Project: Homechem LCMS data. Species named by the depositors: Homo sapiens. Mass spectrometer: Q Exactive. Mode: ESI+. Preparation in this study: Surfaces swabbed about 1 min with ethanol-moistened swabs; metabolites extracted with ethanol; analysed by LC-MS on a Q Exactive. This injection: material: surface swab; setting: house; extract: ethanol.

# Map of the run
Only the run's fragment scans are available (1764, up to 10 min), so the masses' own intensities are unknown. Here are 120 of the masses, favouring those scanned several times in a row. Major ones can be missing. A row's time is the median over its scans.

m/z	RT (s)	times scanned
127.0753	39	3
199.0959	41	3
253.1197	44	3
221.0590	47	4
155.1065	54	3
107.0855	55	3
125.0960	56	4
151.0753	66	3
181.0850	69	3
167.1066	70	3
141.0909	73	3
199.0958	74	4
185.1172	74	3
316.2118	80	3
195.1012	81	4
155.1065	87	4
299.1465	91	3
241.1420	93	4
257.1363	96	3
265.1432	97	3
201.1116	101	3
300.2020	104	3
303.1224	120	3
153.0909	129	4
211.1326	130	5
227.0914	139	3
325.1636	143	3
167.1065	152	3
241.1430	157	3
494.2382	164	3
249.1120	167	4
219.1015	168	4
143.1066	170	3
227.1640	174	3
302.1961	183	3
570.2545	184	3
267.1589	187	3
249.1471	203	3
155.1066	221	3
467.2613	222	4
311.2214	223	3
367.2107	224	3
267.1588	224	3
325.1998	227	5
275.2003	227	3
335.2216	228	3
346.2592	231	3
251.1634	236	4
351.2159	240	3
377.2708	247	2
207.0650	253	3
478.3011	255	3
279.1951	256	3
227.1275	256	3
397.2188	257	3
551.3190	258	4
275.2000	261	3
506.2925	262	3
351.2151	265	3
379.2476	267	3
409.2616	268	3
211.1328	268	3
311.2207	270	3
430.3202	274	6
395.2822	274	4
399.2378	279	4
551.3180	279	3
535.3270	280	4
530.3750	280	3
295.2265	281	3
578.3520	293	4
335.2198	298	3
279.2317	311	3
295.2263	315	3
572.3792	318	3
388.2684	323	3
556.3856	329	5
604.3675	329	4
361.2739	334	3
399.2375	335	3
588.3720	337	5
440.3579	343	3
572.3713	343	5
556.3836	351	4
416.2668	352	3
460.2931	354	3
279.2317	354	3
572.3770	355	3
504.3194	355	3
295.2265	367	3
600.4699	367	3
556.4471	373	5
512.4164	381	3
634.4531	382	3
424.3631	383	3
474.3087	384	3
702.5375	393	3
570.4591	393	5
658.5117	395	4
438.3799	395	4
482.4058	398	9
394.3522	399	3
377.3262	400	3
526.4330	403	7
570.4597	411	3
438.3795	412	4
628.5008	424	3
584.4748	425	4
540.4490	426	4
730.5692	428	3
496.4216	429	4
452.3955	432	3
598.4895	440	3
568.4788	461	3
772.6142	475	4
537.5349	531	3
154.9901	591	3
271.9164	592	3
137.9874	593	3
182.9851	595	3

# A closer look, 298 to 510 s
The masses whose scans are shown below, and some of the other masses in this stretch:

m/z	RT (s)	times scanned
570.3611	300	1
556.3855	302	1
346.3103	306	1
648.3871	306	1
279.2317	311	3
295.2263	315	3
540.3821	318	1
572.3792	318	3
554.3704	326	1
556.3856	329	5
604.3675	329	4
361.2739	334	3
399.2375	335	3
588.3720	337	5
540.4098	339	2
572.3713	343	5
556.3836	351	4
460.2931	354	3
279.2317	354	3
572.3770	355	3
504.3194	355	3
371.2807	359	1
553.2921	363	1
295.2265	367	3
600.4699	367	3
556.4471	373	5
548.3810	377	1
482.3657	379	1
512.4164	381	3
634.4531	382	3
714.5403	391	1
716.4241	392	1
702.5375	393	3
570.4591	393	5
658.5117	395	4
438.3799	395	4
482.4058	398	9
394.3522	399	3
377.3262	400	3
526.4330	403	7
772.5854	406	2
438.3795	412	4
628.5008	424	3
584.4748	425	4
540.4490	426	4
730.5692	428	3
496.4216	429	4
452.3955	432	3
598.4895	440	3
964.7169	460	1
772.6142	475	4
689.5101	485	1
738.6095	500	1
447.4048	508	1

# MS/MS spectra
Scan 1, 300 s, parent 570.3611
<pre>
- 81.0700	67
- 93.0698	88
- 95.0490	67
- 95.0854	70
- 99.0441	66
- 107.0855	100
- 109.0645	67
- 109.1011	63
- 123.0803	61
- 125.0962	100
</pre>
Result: Low-mass fragments fit 125.0962 C8H13O+, 123.0803 C8H11O+, 109.1011 C8H13+, 109.0645 C7H9O+, 107.0855 C8H11+, 99.0441 C5H7O2+, 95.0854 C7H11+, 95.0490 C6H7O+, 93.0698 C7H9+, 81.0700 C6H9+. Candidate ion formulas, none certain: C34H52NO4S+ 0.16; C28H53NNaO9+ 0.09. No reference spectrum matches.

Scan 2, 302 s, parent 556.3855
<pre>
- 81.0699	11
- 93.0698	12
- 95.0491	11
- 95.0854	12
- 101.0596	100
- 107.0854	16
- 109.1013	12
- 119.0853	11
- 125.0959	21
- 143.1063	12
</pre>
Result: Low-mass fragments fit 143.1063 C8H15O2+, 125.0959 C8H13O+, 119.0853 C9H11+, 109.1013 C8H13+, 107.0854 C8H11+, 101.0596 C5H9O2+, 95.0854 C7H11+, 95.0491 C6H7O+, 93.0698 C7H9+, 81.0699 C6H9+. Candidate ion formulas, none certain: C30H54NO8+ 0.32. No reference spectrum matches.

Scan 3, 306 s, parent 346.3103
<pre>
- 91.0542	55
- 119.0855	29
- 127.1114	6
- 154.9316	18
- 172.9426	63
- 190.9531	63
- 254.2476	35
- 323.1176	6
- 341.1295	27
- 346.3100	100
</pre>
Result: Ion formula C23H40NO+; adduct and structure open. This scan alone may not settle the call.

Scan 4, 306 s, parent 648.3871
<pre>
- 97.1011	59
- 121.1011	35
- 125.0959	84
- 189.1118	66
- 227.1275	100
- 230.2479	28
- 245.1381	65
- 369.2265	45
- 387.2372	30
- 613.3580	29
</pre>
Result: Low-mass fragments fit 125.0959 C8H13O+, 121.1011 C9H13+, 97.1011 C7H13+. No confident formula. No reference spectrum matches.

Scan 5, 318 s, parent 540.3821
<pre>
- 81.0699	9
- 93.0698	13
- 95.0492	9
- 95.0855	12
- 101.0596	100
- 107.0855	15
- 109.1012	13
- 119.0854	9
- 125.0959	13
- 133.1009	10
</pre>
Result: Low-mass fragments fit 133.1009 C10H13+, 125.0959 C8H13O+, 119.0854 C9H11+, 109.1012 C8H13+, 107.0855 C8H11+, 101.0596 C5H9O2+, 95.0855 C7H11+, 95.0492 C6H7O+, 93.0698 C7H9+, 81.0699 C6H9+. Candidate ion formulas, none certain: C37H50NO2+ 0.28. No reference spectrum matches.

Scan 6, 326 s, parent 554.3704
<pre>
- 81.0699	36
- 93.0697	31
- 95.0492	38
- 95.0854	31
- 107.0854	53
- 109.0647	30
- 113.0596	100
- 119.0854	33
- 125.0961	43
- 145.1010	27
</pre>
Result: Low-mass fragments fit 145.1010 C11H13+, 125.0961 C8H13O+, 119.0854 C9H11+, 113.0596 C6H9O2+, 109.0647 C7H9O+, 107.0854 C8H11+, 95.0854 C7H11+, 95.0492 C6H7O+, 93.0697 C7H9+, 81.0699 C6H9+. Candidate ion formulas, none certain: C30H52NO8+ 0.21. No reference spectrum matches.

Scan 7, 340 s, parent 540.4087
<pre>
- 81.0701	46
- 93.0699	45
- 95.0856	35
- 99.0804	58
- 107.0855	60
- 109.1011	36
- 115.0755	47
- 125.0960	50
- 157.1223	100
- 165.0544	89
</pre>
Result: Ion formula probably C27H58NO9+. (p = 0.59).
Peak assignments: 81.0701 = C6H9+ | 93.0699 = C7H9+ | 95.0856 = C7H11+ | 99.0804 = C6H11O+ | 107.0855 = C8H11+ | 109.1011 = C8H13+ | 115.0755 = C6H11O2+ | 125.0960 = C8H13O+ | 157.1223 = C9H17O2+ | 165.0544 = C9H9O3+

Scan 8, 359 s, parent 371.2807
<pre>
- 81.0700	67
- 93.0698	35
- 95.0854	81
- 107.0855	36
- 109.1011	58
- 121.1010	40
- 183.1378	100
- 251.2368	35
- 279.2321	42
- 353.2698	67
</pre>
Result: A weak lead: MG 18:2;O, C21H38O5, [M+H]+. (p = 0.53).
Peak assignments: 81.0700 = C6H9+ | 93.0698 = C7H9+ | 95.0854 = C7H11+ | 107.0855 = C8H11+ | 109.1011 = C8H13+ | 121.1010 = C9H13+ | 183.1378 = C11H19O2+ | 251.2368 = C17H31O+ | 279.2321 = C18H31O2+ (C3H8O3 lost)

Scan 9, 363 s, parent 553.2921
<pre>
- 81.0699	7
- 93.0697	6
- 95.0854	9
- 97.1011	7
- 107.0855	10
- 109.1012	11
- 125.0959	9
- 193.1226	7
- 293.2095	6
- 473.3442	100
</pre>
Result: Low-mass fragments fit 125.0959 C8H13O+, 109.1012 C8H13+, 107.0855 C8H11+, 97.1011 C7H13+, 95.0854 C7H11+, 93.0697 C7H9+, 81.0699 C6H9+. No confident formula. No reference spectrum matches.

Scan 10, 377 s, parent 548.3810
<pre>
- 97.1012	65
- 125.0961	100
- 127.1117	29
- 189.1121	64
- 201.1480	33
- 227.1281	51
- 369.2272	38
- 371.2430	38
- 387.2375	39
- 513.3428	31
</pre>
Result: Ion formula probably C28H54NO9+.
Peak assignments: 97.1012 = C7H13+ | 125.0961 = C8H13O+ | 127.1117 = C8H15O+ | 189.1121 = C9H17O4+ | 201.1480 = C11H21O3+ | 227.1281 = C12H19O4+ | 371.2430 = C20H35O6+ | 387.2375 = C20H35O7+ | 513.3428 = C28H49O8+ (H2O + NH3 lost)

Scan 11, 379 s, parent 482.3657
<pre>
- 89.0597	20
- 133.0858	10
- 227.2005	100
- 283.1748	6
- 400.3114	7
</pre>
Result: [M+NH4]+ of C24H48O8; probably CCCCCCCCCCCC(=O)OCCOCCOCCOCCOCCOCCO or a near isomer. (p = 0.73). Class: Fatty Acyls.
Peak assignments: 89.0597 = C4H9O2+ | 133.0858 = C6H13O3+ | 227.2005 = C14H27O2+ | 283.1748 = C12H27O7+

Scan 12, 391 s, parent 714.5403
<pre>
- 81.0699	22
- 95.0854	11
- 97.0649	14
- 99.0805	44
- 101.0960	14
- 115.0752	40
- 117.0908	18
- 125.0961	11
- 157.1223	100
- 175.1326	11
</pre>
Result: Low-mass fragments fit 157.1223 C9H17O2+, 125.0961 C8H13O+, 117.0908 C6H13O2+, 115.0752 C6H11O2+, 101.0960 C6H13O+, 99.0805 C6H11O+, 97.0649 C6H9O+, 95.0854 C7H11+, 81.0699 C6H9+. Candidate ion formulas, none certain: C38H78NNaO7P+ 0.27; C40H77NO7P+ 0.22. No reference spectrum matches.

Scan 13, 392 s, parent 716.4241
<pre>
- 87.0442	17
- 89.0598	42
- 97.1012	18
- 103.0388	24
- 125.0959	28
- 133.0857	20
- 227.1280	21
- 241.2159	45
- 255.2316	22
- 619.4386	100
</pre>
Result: Ion formula probably C31H67NNaO13S+. Another ion of the same compound would help confirm this. (p = 0.73).
Peak assignments: 87.0442 = C4H7O2+ | 89.0598 = C4H9O2+ | 97.1012 = C7H13+ | 103.0388 = C4H7O3+ | 125.0959 = C8H13O+ | 133.0857 = C6H13O3+ | 227.1280 = C12H19O4+ | 241.2159 = C15H29O2+ | 255.2316 = C16H31O2+ | 619.4386 = C31H64NaO10+ (H3NO3S lost)

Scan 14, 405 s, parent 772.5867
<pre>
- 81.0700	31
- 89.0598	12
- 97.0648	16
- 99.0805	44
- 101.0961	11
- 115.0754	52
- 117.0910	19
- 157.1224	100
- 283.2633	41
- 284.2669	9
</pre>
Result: Low-mass fragments fit 157.1224 C9H17O2+, 117.0910 C6H13O2+, 115.0754 C6H11O2+, 101.0961 C6H13O+, 99.0805 C6H11O+, 97.0648 C6H9O+, 89.0598 C4H9O2+, 81.0700 C6H9+. No confident formula. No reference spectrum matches.

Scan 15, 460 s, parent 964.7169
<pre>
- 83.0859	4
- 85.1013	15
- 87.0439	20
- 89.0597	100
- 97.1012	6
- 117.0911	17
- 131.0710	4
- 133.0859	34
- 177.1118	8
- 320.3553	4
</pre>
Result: Tentatively CCCCCCCCCCCCCCCCOCCOCCOCCOCCOCCOCCOCCOCCOCCOCCOCCOCCOCCOCCOCCOCCO or a related isomer (C48H98O17, [M+NH4]+). (p = 0.62). Class: Organooxygen compounds.
Peak assignments: 85.1013 = C6H13+ | 87.0439 = C4H7O2+ | 89.0597 = C4H9O2+ | 97.1012 = C7H13+ | 117.0911 = C6H13O2+ | 131.0710 = C6H11O3+ | 133.0859 = C6H13O3+ | 177.1118 = C8H17O4+

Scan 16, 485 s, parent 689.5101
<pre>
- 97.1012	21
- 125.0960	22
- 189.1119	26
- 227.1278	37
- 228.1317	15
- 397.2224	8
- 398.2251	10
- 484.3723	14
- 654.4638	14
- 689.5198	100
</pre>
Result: Low-mass fragments fit 125.0960 C8H13O+, 97.1012 C7H13+. No confident formula. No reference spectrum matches.

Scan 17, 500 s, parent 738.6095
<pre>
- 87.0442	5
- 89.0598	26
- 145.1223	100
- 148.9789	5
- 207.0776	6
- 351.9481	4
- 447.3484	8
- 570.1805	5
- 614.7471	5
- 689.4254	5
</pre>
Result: Low-mass fragments fit 145.1223 C8H17O2+, 89.0598 C4H9O2+. Commonly read as 89.0598 (polyethylene glycol unit), though other structures fit. No confident formula. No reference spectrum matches.

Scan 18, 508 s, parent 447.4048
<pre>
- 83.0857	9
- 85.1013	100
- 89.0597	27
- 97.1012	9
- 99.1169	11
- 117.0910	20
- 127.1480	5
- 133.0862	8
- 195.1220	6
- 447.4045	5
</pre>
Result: Tentatively 2-[2-[2-(2-octadecoxyethoxy)ethoxy]ethoxy]ethanol, CCCCCCCCCCCCCCCCCCOCCOCCOCCOCCO or a related isomer (C26H54O5, [M+H]+). (p = 0.51). Class: Organooxygen compounds.
Peak assignments: 83.0857 = C6H11+ | 85.1013 = C6H13+ | 97.1012 = C7H13+ | 99.1169 = C7H15+ | 117.0910 = C6H13O2+ | 127.1480 = C9H19+ | 195.1220 = C8H19O5+ | 447.4045 = precursor
Possible structures for C26H54O5 [M+H]+ (probability): 2-[2-[2-(2-octadecoxyethoxy)ethoxy]ethoxy]ethanol, CCCCCCCCCCCCCCCCCCOCCOCCOCCOCCO: 0.24 | 1-[2-[2-[2-(2-ethoxyethoxy)ethoxy]ethoxy]ethoxy]hexadecane, CCCCCCCCCCCCCCCCOCCOCCOCCOCCOCC: 0.05 | CCCCCCCCCCCCCCOCC(C)OCC(C)OCC(C)OCC(C)O (in silico): 0.04 | something else: 0.67

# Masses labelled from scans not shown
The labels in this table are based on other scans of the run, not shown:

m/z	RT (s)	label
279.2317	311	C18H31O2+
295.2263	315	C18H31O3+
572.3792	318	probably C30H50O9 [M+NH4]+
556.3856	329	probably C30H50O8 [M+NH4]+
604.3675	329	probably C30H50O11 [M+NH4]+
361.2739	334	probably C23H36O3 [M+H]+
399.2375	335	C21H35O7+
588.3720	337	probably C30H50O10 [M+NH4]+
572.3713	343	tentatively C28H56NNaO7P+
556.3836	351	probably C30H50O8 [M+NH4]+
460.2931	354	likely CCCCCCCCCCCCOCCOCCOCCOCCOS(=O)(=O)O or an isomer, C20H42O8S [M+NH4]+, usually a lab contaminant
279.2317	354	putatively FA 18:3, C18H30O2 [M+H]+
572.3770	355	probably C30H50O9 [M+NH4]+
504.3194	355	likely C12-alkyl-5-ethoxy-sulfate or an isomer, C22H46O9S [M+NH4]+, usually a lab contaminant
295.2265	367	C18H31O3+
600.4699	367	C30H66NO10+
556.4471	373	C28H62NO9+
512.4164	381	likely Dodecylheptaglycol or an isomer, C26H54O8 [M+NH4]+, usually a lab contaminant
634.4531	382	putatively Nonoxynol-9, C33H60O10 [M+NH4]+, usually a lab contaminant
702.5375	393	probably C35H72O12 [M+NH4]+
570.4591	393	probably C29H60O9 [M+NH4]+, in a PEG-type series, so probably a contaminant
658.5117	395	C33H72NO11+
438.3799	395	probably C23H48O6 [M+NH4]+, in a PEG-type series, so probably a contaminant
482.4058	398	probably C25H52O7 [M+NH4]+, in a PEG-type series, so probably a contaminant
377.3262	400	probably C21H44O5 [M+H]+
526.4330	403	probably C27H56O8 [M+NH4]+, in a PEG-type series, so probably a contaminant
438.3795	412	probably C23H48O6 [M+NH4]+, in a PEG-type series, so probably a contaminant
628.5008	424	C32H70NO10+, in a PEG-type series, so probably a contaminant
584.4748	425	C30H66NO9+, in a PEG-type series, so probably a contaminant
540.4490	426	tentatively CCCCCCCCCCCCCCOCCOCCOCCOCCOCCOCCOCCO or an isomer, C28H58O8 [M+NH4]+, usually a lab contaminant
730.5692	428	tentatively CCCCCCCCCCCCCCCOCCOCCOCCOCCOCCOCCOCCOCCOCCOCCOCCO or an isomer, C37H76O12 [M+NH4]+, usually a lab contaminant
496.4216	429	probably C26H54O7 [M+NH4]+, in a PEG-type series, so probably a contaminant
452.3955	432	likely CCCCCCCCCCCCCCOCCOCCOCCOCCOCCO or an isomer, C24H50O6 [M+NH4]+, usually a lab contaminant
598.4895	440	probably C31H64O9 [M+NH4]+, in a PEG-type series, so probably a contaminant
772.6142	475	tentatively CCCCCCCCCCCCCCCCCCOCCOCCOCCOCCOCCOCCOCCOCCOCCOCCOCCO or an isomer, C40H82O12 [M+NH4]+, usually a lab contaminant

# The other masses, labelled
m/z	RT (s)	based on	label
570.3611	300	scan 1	unlabelled
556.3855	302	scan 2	unlabelled
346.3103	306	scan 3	probably C23H40NO+
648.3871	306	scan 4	unlabelled
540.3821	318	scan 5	unlabelled
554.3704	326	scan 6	unlabelled
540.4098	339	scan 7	tentatively C27H58NO9+
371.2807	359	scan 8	tentatively MG 18:2;O, C21H38O5 [M+H]+
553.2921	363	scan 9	unlabelled
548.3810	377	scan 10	tentatively C28H54NO9+
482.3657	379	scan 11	likely CCCCCCCCCCCC(=O)OCCOCCOCCOCCOCCOCCO or an isomer, C24H48O8 [M+NH4]+, usually a lab contaminant
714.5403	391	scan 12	unlabelled
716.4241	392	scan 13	tentatively C31H67NNaO13S+
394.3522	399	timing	probably [M+NH4]+ of the molecule that gives 377.3262 (C21H44O5)
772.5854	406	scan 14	unlabelled
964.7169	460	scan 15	tentatively CCCCCCCCCCCCCCCCOCCOCCOCCOCCOCCOCCOCCOCCOCCOCCOCCOCCOCCOCCOCCOCCO or an isomer, C48H98O17 [M+NH4]+, usually a lab contaminant
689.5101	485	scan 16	unlabelled
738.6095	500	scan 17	unlabelled
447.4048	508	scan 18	tentatively 2-[2-[2-(2-octadecoxyethoxy)ethoxy]ethoxy]ethanol or an isomer, C26H54O5 [M+H]+, usually a lab contaminant

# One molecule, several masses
- At 400 s, 2 masses probably come from one molecule, C21H44O5: 377.3262 [M+H]+ and 394.3522 [M+NH4]+.